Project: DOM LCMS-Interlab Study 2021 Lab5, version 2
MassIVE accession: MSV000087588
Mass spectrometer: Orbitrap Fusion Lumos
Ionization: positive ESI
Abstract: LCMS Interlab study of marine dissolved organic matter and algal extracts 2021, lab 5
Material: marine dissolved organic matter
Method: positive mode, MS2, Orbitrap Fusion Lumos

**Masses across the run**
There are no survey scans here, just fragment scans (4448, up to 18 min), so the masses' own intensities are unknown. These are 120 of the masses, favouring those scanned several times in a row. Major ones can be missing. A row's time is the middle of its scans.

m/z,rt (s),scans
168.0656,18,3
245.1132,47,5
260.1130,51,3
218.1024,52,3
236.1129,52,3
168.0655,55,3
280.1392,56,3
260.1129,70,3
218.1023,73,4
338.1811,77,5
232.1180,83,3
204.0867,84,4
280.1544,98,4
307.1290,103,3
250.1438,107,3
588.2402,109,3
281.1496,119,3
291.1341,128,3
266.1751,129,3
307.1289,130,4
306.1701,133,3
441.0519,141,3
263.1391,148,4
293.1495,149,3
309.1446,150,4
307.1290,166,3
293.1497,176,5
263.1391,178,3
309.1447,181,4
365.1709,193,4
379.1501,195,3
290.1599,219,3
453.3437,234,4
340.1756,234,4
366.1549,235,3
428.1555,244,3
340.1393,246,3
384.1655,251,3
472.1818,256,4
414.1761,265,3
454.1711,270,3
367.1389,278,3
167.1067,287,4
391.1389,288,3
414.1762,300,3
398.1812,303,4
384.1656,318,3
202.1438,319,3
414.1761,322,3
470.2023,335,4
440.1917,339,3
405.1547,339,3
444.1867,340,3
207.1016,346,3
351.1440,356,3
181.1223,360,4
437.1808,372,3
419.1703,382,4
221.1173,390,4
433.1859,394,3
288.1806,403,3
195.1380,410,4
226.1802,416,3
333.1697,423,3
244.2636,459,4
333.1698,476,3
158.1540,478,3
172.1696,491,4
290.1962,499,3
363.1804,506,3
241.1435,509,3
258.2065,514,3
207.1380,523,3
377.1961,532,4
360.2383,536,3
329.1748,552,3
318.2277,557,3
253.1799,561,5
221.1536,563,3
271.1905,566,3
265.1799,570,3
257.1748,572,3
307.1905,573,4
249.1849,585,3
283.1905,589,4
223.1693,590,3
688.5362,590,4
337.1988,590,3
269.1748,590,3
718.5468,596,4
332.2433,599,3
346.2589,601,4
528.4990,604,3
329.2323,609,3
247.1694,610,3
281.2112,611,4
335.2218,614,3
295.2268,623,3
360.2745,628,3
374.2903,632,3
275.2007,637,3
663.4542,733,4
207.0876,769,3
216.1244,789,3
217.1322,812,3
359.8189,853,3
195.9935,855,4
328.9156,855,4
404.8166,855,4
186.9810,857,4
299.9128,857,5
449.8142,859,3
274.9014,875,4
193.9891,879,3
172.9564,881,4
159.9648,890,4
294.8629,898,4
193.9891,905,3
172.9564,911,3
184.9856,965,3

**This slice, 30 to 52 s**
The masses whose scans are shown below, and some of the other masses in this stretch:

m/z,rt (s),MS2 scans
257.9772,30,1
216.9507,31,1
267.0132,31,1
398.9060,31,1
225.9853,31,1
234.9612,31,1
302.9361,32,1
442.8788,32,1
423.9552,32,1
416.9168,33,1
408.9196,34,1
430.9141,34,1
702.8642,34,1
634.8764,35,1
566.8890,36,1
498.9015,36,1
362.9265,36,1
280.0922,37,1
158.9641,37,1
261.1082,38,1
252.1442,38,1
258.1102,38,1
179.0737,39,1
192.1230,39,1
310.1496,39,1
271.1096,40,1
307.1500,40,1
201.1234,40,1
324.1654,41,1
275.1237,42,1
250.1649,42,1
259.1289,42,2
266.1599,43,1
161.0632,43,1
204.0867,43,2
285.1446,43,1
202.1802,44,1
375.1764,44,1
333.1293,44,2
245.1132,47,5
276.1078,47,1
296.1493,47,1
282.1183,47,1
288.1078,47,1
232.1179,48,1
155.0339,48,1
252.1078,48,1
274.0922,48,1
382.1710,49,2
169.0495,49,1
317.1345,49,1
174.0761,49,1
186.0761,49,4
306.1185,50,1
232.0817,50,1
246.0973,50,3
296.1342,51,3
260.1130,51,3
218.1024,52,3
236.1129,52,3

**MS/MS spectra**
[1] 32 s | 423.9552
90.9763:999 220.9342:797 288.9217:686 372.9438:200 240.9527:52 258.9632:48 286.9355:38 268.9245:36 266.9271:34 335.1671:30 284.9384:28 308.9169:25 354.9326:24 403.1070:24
Reads as inorganic or metal-containing ion.

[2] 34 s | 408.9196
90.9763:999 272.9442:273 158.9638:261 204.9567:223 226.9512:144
Reads as inorganic or metal-containing ion.

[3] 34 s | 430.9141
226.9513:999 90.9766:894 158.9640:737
Reads as salt cluster ion.

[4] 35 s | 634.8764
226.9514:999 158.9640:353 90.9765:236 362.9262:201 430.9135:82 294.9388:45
Reads as salt cluster ion.

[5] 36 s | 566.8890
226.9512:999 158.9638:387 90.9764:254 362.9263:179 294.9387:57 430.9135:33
Reads as salt cluster ion.

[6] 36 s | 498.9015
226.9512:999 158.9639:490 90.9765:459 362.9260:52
Reads as salt cluster ion.

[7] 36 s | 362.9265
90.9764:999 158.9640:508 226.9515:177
Reads as salt cluster ion.

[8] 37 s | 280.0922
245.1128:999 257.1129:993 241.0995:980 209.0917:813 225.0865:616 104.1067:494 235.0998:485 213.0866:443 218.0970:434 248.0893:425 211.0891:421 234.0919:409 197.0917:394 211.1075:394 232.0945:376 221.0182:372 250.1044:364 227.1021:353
The ion is C8H20NNaO6P+. This scan alone may not settle the call.

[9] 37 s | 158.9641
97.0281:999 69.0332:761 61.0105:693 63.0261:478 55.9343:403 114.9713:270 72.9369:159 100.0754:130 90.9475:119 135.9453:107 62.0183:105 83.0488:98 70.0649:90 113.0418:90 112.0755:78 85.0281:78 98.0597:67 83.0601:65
Reads as salt cluster ion. This scan alone may not settle the call.

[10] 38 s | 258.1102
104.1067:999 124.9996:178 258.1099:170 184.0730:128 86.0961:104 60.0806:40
Glycero-3-phosphocholine, C8H20NO6P, [M+H]+, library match (level 2). SMILES C[N+](C)(C)CCOP(=O)([O-])OCC(O)CO. (Glycerophospholipids).
Fragment ions: 60.0806: C3H10N+; 86.0961: C5H12N+; 104.1067: C5H14NO+; 124.9996: C2H6O4P+; 184.0730: C5H15NO4P+ (C3H6O2 lost); 258.1099: precursor

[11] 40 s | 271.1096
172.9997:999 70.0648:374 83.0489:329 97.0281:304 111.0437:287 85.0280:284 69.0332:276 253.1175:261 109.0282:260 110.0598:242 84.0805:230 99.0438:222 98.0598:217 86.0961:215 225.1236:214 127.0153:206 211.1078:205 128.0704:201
By mass alone: 128.0704 C6H10NO2+, 111.0437 C6H7O2+, 110.0598 C6H8NO+, 109.0282 C6H5O2+, 99.0438 C5H7O2+, 98.0598 C5H8NO+, 97.0281 C5H5O2+, 86.0961 C5H12N+, 85.0280 C4H5O2+, 84.0805 C5H10N+, 83.0489 C5H7O+, 70.0648 C4H8N+, 69.0332 C4H5O+.

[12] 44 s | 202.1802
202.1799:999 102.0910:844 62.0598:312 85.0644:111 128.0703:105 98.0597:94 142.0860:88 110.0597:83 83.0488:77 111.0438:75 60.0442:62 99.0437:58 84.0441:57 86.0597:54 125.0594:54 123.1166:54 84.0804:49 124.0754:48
C11H23NO2, [M+H]+: 4-Hydroxy-1-(2-hydroxyethyl)-2,2,6,6-tetramethylpiperidine or an isomer (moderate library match). CC1(C)CC(O)CC(C)(C)N1CCO.
Fragment ions: 60.0442: C2H6NO+; 62.0598: C2H8NO+; 84.0804: C5H10N+; 85.0644: C5H9O+; 102.0910: C5H12NO+; 123.1166: C9H15+; 202.1799: precursor

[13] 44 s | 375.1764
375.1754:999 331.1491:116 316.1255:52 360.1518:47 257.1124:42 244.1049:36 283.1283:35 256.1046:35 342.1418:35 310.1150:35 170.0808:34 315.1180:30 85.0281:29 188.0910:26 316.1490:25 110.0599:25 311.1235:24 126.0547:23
Likely formula C16H26N2O8 ([M+H]+, ion C16H27N2O8+).
Fragment ions: 85.0281: C4H5O2+; 110.0599: C6H8NO+; 126.0547: C6H8NO2+; 170.0808: C8H12NO3+; 188.0910: C8H14NO4+; 244.1049: C10H16N2O5+•; 256.1046: C11H16N2O5+•; 257.1124: C11H17N2O5+; 283.1283: C13H19N2O5+ (C3H8O3 lost); 310.1150: C14H18N2O6+•; 311.1235: C14H19N2O6+; 315.1180: C13H19N2O7+ (C3H8O lost); 316.1255: C13H20N2O7+•; 331.1491: C14H23N2O7+ (C2H4O lost); 342.1418: C15H22N2O7+•; 360.1518: C15H24N2O8+•; 375.1754: precursor

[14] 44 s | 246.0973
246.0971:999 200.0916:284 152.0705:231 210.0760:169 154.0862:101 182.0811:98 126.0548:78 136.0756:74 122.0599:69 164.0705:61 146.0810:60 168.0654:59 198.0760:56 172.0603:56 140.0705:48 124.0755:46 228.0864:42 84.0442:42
Tentatively Mycosporine glycine, COC1=C(NCC(=O)O)CC(O)(CO)CC1=O (C10H15NO6, [M+H]+). Likely class: Carboxylic acids and derivatives.
Ranked candidates for C10H15NO6 [M+H]+: Mycosporine glycine, COC1=C(NCC(=O)O)CC(O)(CO)CC1=O, p=52%; not listed, p=48%
Fragment ions: 84.0442: C4H6NO+; 122.0599: C7H8NO+; 124.0755: C7H10NO+; 126.0548: C6H8NO2+; 136.0756: C8H10NO+; 140.0705: C7H10NO2+; 146.0810: C6H12NO3+; 152.0705: C8H10NO2+ (C2H6O4 lost); 154.0862: C8H12NO2+ (C2H4O4 lost); 164.0705: C9H10NO2+; 168.0654: C8H10NO3+ (C2H6O3 lost); 172.0603: C7H10NO4+ (C3H6O2 lost); 182.0811: C9H12NO3+ (CH2O2 + H2O lost); 198.0760: C9H12NO4+ (CH4O2 lost); 200.0916: C9H14NO4+ (CH2O2 lost); 210.0760: C10H12NO4+ (2 H2O lost); 228.0864: C10H14NO5+ (H2O lost); 246.0971: precursor

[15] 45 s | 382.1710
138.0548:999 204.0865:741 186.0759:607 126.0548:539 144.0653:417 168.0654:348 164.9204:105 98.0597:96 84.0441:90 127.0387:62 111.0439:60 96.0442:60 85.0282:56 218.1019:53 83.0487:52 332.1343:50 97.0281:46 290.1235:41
Likely formula C15H27NO10 ([M+H]+, ion C15H28NO10+). Likely class: Organooxygen compounds.
Fragment ions: 83.0487: C5H7O+; 84.0441: C4H6NO+; 85.0282: C4H5O2+; 96.0442: C5H6NO+; 97.0281: C5H5O2+; 98.0597: C5H8NO+; 111.0439: C6H7O2+; 126.0548: C6H8NO2+; 127.0387: C6H7O3+; 138.0548: C7H8NO2+; 144.0653: C6H10NO3+; 168.0654: C8H10NO3+; 186.0759: C8H12NO4+; 204.0865: C8H14NO5+; 218.1019: C9H16NO5+; 290.1235: C12H20NO7+ (C3H8O3 lost); 332.1343: C14H22NO8+

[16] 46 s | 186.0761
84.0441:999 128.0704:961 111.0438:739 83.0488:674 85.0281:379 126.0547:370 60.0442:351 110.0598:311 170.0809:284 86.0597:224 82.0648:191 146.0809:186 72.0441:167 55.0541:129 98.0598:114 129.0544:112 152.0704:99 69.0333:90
The ion is C8H12NO4+. Possibly formed in the source.
Fragment ions: 55.0541: C4H7+; 60.0442: C2H6NO+; 69.0333: C4H5O+; 72.0441: C3H6NO+; 82.0648: C5H8N+; 83.0488: C5H7O+; 84.0441: C4H6NO+; 85.0281: C4H5O2+; 86.0597: C4H8NO+; 98.0598: C5H8NO+ (C3H4O3 lost); 110.0598: C6H8NO+ (C2H4O3 lost); 111.0438: C6H7O2+ (C2H5NO2 lost); 126.0547: C6H8NO2+ (C2H4O2 lost); 128.0704: C6H10NO2+ (C2H2O2 lost); 129.0544: C6H9O3+ (C2H3NO lost)

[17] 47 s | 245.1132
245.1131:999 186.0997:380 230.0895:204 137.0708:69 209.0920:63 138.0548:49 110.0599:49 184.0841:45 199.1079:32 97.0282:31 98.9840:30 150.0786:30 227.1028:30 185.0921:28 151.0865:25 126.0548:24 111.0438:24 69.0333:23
[M+H]+ of C10H16N2O5, probably Palythine, COC1=C(NCC(=O)O)CC(O)(CO)CC1=N. Likely class: Carboxylic acids and derivatives.
Ranked candidates for C10H16N2O5 [M+H]+: Palythine, COC1=C(NCC(=O)O)CC(O)(CO)CC1=N, p=75%; not listed, p=25%
Fragment ions: 69.0333: C4H5O+; 97.0282: C5H5O2+; 110.0599: C6H8NO+; 111.0438: C6H7O2+; 126.0548: C6H8NO2+; 137.0708: C7H9N2O+; 138.0548: C7H8NO2+; 151.0865: C8H11N2O+ (C2H6O4 lost); 184.0841: C8H12N2O3+•; 185.0921: C8H13N2O3+ (*NC1=C(OC)C(=N)CC(O)(CO)C1); 199.1079: C9H15N2O3+ (CH2O2 lost); 209.0920: C10H13N2O3+ (2 H2O lost); 227.1028: C10H15N2O4+ (H2O lost); 230.0895: C9H14N2O5+•; 245.1131: precursor

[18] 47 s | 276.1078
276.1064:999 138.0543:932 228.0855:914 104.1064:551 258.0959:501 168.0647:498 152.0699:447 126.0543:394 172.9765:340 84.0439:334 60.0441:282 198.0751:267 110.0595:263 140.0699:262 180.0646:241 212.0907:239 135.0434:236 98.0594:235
The ion is C11H18NO7+.
Fragment ions: 60.0441: C2H6NO+; 84.0439: C4H6NO+; 98.0594: C5H8NO+; 104.1064: C5H14NO+; 110.0595: C6H8NO+; 126.0543: C6H8NO2+; 135.0434: C8H7O2+; 138.0543: C7H8NO2+; 140.0699: C7H10NO2+; 152.0699: C8H10NO2+; 168.0647: C8H10NO3+; 180.0646: C9H10NO3+; 198.0751: C9H12NO4+ (C2H6O3 lost); 212.0907: C10H14NO4+ (CH2O2 + H2O lost); 228.0855: C10H14NO5+ (CH4O2 lost); 258.0959: C11H16NO6+ (H2O lost); 276.1064: precursor

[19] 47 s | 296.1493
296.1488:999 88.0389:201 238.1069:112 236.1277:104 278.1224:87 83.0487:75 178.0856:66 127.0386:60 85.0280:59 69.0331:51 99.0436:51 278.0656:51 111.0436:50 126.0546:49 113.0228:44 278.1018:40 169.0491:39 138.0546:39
The ion is C15H22NO5+.
Fragment ions: 69.0331: C4H5O+; 83.0487: C5H7O+; 85.0280: C4H5O2+; 88.0389: C3H6NO2+; 99.0436: C5H7O2+; 111.0436: C6H7O2+; 113.0228: C5H5O3+; 126.0546: C6H8NO2+; 127.0386: C6H7O3+; 138.0546: C7H8NO2+; 169.0491: C8H9O4+; 178.0856: C10H12NO2+; 236.1277: C13H18NO3+ (C2H4O2 lost); 238.1069: C12H16NO4+ (C3H6O lost); 296.1488: precursor

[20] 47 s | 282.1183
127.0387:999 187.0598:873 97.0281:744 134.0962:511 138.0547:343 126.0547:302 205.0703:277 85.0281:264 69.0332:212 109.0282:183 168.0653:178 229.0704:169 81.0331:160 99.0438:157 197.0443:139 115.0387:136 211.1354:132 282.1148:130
The ion is C10H20NO8+.
Fragment ions: 69.0332: C4H5O+; 81.0331: C5H5O+; 85.0281: C4H5O2+; 97.0281: C5H5O2+; 99.0438: C5H7O2+; 109.0282: C6H5O2+; 115.0387: C5H7O3+; 127.0387: C6H7O3+; 168.0653: C8H10NO3+; 187.0598: C8H11O5+; 197.0443: C9H9O5+; 205.0703: C8H13O6+ (C2H7NO2 lost); 229.0704: C10H13O6+ (2 H2O + NH3 lost); 282.1148: precursor

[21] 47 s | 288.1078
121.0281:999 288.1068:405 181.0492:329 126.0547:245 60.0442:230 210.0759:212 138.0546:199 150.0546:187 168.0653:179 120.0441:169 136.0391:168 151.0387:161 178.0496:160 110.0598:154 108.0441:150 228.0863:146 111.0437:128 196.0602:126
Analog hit: N-acetylneuraminate | CC(O)=NC1C(O)CC(O)(C(=O)O)OC1C(O)C(O)CO | [M+H-2H2O]+ | delta +14.0157 | +CH2. Ion formula C12H18NO7+. Suggests one more CH2 (methylated form or homolog). Treat the relationship as a lead only.
Fragment ions: 60.0442: C2H6NO+; 108.0441: C6H6NO+; 110.0598: C6H8NO+; 111.0437: C6H7O2+; 120.0441: C7H6NO+; 121.0281: C7H5O2+; 126.0547: C6H8NO2+; 136.0391: C7H6NO2+; 138.0546: C7H8NO2+; 150.0546: C8H8NO2+; 151.0387: C8H7O3+; 168.0653: C8H10NO3+; 178.0496: C9H8NO3+; 181.0492: C9H9O4+; 196.0602: C9H10NO4+ (C3H8O3 lost); 210.0759: C10H12NO4+ (C2H6O3 lost); 228.0863: C10H14NO5+ (C2H4O2 lost); 288.1068: precursor

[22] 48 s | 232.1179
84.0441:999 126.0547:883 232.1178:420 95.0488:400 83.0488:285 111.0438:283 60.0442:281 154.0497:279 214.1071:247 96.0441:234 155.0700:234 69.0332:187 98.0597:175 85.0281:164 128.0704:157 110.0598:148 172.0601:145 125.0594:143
The ion is C10H18NO5+.
Fragment ions: 60.0442: C2H6NO+; 69.0332: C4H5O+; 83.0488: C5H7O+; 84.0441: C4H6NO+; 85.0281: C4H5O2+; 95.0488: C6H7O+; 96.0441: C5H6NO+; 98.0597: C5H8NO+; 110.0598: C6H8NO+; 111.0438: C6H7O2+; 125.0594: C7H9O2+; 126.0547: C6H8NO2+; 128.0704: C6H10NO2+; 154.0497: C7H8NO3+; 155.0700: C8H11O3+ (C2H7NO2 lost); 172.0601: C7H10NO4+ (C3H8O lost); 214.1071: C10H16NO4+ (H2O lost); 232.1178: precursor

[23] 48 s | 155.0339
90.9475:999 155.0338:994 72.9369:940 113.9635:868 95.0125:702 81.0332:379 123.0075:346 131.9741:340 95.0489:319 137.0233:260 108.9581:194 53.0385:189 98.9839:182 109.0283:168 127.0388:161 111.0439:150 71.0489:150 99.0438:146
Likely formula C7H6O4 ([M+H]+, ion C7H7O4+).

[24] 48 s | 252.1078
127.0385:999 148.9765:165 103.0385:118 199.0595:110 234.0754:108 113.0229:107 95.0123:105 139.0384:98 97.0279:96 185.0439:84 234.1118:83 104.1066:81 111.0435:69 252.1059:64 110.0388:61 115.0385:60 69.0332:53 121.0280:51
Likely formula C9H14O7 ([M+NH4]+, ion C9H18NO7+).
Fragment ions: 69.0332: C4H5O+; 95.0123: C5H3O2+; 97.0279: C5H5O2+; 103.0385: C4H7O3+; 111.0435: C6H7O2+; 113.0229: C5H5O3+; 115.0385: C5H7O3+; 121.0280: C7H5O2+; 127.0385: C6H7O3+; 139.0384: C7H7O3+; 185.0439: C8H9O5+; 199.0595: C9H11O5+ (2 H2O + NH3 lost); 252.1059: precursor

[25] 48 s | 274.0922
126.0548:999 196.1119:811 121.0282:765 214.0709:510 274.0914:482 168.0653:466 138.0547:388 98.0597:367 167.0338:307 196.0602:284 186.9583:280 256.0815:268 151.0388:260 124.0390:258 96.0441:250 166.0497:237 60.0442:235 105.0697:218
The ion is C11H16NO7+.
Fragment ions: 60.0442: C2H6NO+; 96.0441: C5H6NO+; 98.0597: C5H8NO+; 105.0697: C8H9+; 121.0282: C7H5O2+; 124.0390: C6H6NO2+; 126.0548: C6H8NO2+; 138.0547: C7H8NO2+; 151.0388: C8H7O3+; 166.0497: C8H8NO3+; 167.0338: C8H7O4+; 168.0653: C8H10NO3+; 196.0602: C9H10NO4+ (C2H6O3 lost); 214.0709: C9H12NO5+ (C2H4O2 lost); 256.0815: C11H14NO6+ (H2O lost); 274.0914: precursor

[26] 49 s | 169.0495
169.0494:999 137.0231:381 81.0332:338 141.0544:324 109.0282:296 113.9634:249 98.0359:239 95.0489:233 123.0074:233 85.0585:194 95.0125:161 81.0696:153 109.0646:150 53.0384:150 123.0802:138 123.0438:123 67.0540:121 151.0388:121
The ion is C8H9O4+.
Fragment ions: 53.0384: C4H5+; 67.0540: C5H7+; 81.0332: C5H5O+ (C3H4O3 lost); 81.0696: C6H9+ (C2O4 lost); 95.0125: C5H3O2+ (C3H6O2 lost); 95.0489: C6H7O+ (C2H2O3 lost); 109.0282: C6H5O2+ (C2H4O2 lost); 123.0438: C7H7O2+ (CH2O2 lost); 137.0231: C7H5O3+ (CH4O lost); 141.0544: C7H9O3+ (CO lost); 151.0388: C8H7O3+ (H2O lost); 169.0494: precursor

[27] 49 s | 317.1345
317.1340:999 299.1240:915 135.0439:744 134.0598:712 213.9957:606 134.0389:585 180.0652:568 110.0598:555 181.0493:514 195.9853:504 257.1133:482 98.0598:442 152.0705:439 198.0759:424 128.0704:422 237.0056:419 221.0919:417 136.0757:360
The ion is C13H21N2O7+.
Fragment ions: 98.0598: C5H8NO+; 110.0598: C6H8NO+; 128.0704: C6H10NO2+; 134.0598: C8H8NO+; 135.0439: C8H7O2+; 136.0757: C8H10NO+; 152.0705: C8H10NO2+; 180.0652: C9H10NO3+; 181.0493: C9H9O4+; 198.0759: C9H12NO4+; 221.0919: C11H13N2O3+; 257.1133: C11H17N2O5+ (C2H4O2 lost); 299.1240: C13H19N2O6+ (H2O lost); 317.1340: precursor

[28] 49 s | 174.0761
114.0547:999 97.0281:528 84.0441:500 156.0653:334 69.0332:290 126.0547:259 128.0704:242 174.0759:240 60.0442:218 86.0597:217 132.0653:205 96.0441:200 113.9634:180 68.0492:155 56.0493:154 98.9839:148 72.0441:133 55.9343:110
The ion is C7H12NO4+.
Fragment ions: 56.0493: C3H6N+; 60.0442: C2H6NO+; 68.0492: C4H6N+; 69.0332: C4H5O+; 72.0441: C3H6NO+; 84.0441: C4H6NO+ (C3H6O3 lost); 86.0597: C4H8NO+ (C3H4O3 lost); 96.0441: C5H6NO+ (C2H6O3 lost); 97.0281: C5H5O2+ (C2H7NO2 lost); 114.0547: C5H8NO2+ (C2H4O2 lost); 126.0547: C6H8NO2+ (CH4O2 lost); 128.0704: C6H10NO2+ (CH2O2 lost); 132.0653: C5H10NO3+ (C2H2O lost); 156.0653: C7H10NO3+ (H2O lost); 174.0759: precursor

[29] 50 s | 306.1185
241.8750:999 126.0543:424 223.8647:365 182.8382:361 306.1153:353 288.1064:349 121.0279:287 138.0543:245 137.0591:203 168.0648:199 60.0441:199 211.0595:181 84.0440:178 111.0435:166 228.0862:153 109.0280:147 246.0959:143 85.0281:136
Likely formula C12H19NO8 ([M+H]+, ion C12H20NO8+).
Fragment ions: 60.0441: C2H6NO+; 84.0440: C4H6NO+; 85.0281: C4H5O2+; 109.0280: C6H5O2+; 111.0435: C6H7O2+; 121.0279: C7H5O2+; 126.0543: C6H8NO2+; 137.0591: C8H9O2+; 138.0543: C7H8NO2+; 168.0648: C8H10NO3+; 211.0595: C10H11O5+; 228.0862: C10H14NO5+ (C2H6O3 lost); 246.0959: C10H16NO6+ (C2H4O2 lost); 288.1064: C12H18NO7+ (H2O lost); 306.1153: precursor

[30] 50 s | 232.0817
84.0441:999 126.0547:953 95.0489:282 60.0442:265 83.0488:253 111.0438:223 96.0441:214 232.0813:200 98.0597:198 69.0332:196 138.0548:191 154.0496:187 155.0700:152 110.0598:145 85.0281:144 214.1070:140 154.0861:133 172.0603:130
The ion is C9H14NO6+.
Fragment ions: 60.0442: C2H6NO+; 69.0332: C4H5O+; 83.0488: C5H7O+; 84.0441: C4H6NO+; 85.0281: C4H5O2+; 95.0489: C6H7O+; 96.0441: C5H6NO+; 98.0597: C5H8NO+; 110.0598: C6H8NO+; 111.0438: C6H7O2+; 126.0547: C6H8NO2+; 138.0548: C7H8NO2+ (C2H6O4 lost); 154.0496: C7H8NO3+ (C2H6O3 lost); 154.0861: C8H12NO2+ (CH2O4 lost); 155.0700: C8H11O3+ (CH3NO3 lost); 172.0603: C7H10NO4+ (C2H4O2 lost); 232.0813: precursor

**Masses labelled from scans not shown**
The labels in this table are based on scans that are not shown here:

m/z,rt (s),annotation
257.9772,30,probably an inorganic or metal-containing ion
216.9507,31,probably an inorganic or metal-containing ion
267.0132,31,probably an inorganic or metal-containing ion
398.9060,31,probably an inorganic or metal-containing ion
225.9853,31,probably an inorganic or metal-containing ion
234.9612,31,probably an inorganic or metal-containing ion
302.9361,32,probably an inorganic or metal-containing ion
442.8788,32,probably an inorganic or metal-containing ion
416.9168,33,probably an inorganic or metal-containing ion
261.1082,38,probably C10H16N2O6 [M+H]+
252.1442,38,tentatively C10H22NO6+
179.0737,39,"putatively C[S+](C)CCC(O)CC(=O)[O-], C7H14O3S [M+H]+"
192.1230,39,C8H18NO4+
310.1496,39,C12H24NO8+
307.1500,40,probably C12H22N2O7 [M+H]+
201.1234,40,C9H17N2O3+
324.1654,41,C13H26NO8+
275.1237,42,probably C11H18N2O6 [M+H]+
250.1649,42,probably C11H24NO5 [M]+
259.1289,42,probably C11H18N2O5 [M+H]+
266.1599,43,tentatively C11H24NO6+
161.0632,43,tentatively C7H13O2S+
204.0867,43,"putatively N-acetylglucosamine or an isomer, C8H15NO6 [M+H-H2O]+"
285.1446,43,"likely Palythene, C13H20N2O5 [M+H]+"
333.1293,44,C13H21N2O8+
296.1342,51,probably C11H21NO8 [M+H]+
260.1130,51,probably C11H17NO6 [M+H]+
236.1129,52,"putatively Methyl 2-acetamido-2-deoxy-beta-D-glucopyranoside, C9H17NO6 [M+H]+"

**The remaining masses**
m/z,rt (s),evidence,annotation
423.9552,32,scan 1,probably an inorganic or metal-containing ion
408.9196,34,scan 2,probably an inorganic or metal-containing ion
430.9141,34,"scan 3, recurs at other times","probably a salt cluster ion (perhaps background, or a peak's tail)"
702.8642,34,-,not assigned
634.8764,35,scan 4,probably a salt cluster ion
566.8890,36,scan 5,probably a salt cluster ion
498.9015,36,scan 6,probably a salt cluster ion
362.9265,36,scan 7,probably a salt cluster ion
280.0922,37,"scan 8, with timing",probably [M+Na]+ of the molecule that gives 258.1102 (putatively Glycero-3-phosphocholine)
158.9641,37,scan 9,probably a salt cluster ion
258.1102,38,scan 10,"putatively Glycero-3-phosphocholine, C8H20NO6P [M+H]+"
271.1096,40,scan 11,not assigned
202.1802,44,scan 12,"tentatively 4-Hydroxy-1-(2-hydroxyethyl)-2,2,6,6-tetramethylpiperidine or an isomer, C11H23NO2 [M+H]+, usually a lab contaminant"
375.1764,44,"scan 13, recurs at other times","probably C16H26N2O8 [M+H]+ (perhaps background, or a peak's tail)"
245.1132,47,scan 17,"likely Palythine, C10H16N2O5 [M+H]+"
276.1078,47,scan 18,C11H18NO7+
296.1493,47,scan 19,C15H22NO5+
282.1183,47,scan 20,C10H20NO8+
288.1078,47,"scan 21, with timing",probably [M+H-H2O]+ of the molecule that gives 306.1185 (C12H19NO8)
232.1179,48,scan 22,C10H18NO5+
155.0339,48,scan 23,probably C7H6O4 [M+H]+
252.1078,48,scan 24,probably C9H14O7 [M+NH4]+
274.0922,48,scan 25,C11H16NO7+
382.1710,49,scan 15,probably C15H27NO10 [M+H]+
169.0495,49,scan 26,C8H9O4+
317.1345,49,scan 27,C13H21N2O7+
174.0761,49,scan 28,C7H12NO4+
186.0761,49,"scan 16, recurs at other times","C8H12NO4+ (perhaps background, or a peak's tail)"
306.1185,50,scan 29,probably C12H19NO8 [M+H]+
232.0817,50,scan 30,C9H14NO6+
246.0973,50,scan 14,"tentatively Mycosporine glycine, C10H15NO6 [M+H]+"
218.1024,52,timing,probably [M+H-H2O]+ of the molecule that gives 236.1129 (C9H17NO6)

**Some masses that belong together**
- At 38 s, 2 masses probably come from one molecule, putatively Glycero-3-phosphocholine (C8H20NO6P): 258.1102 [M+H]+ and 280.0922 [M+Na]+.
- At 50 s, 2 masses probably come from one molecule, C12H19NO8: 306.1185 [M+H]+ and 288.1078 [M+H-H2O]+.
- At 52 s, 2 masses probably come from one molecule, putatively Methyl 2-acetamido-2-deoxy-beta-D-glucopyranoside (C9H17NO6): 236.1129 [M+H]+ and 218.1024 [M+H-H2O]+.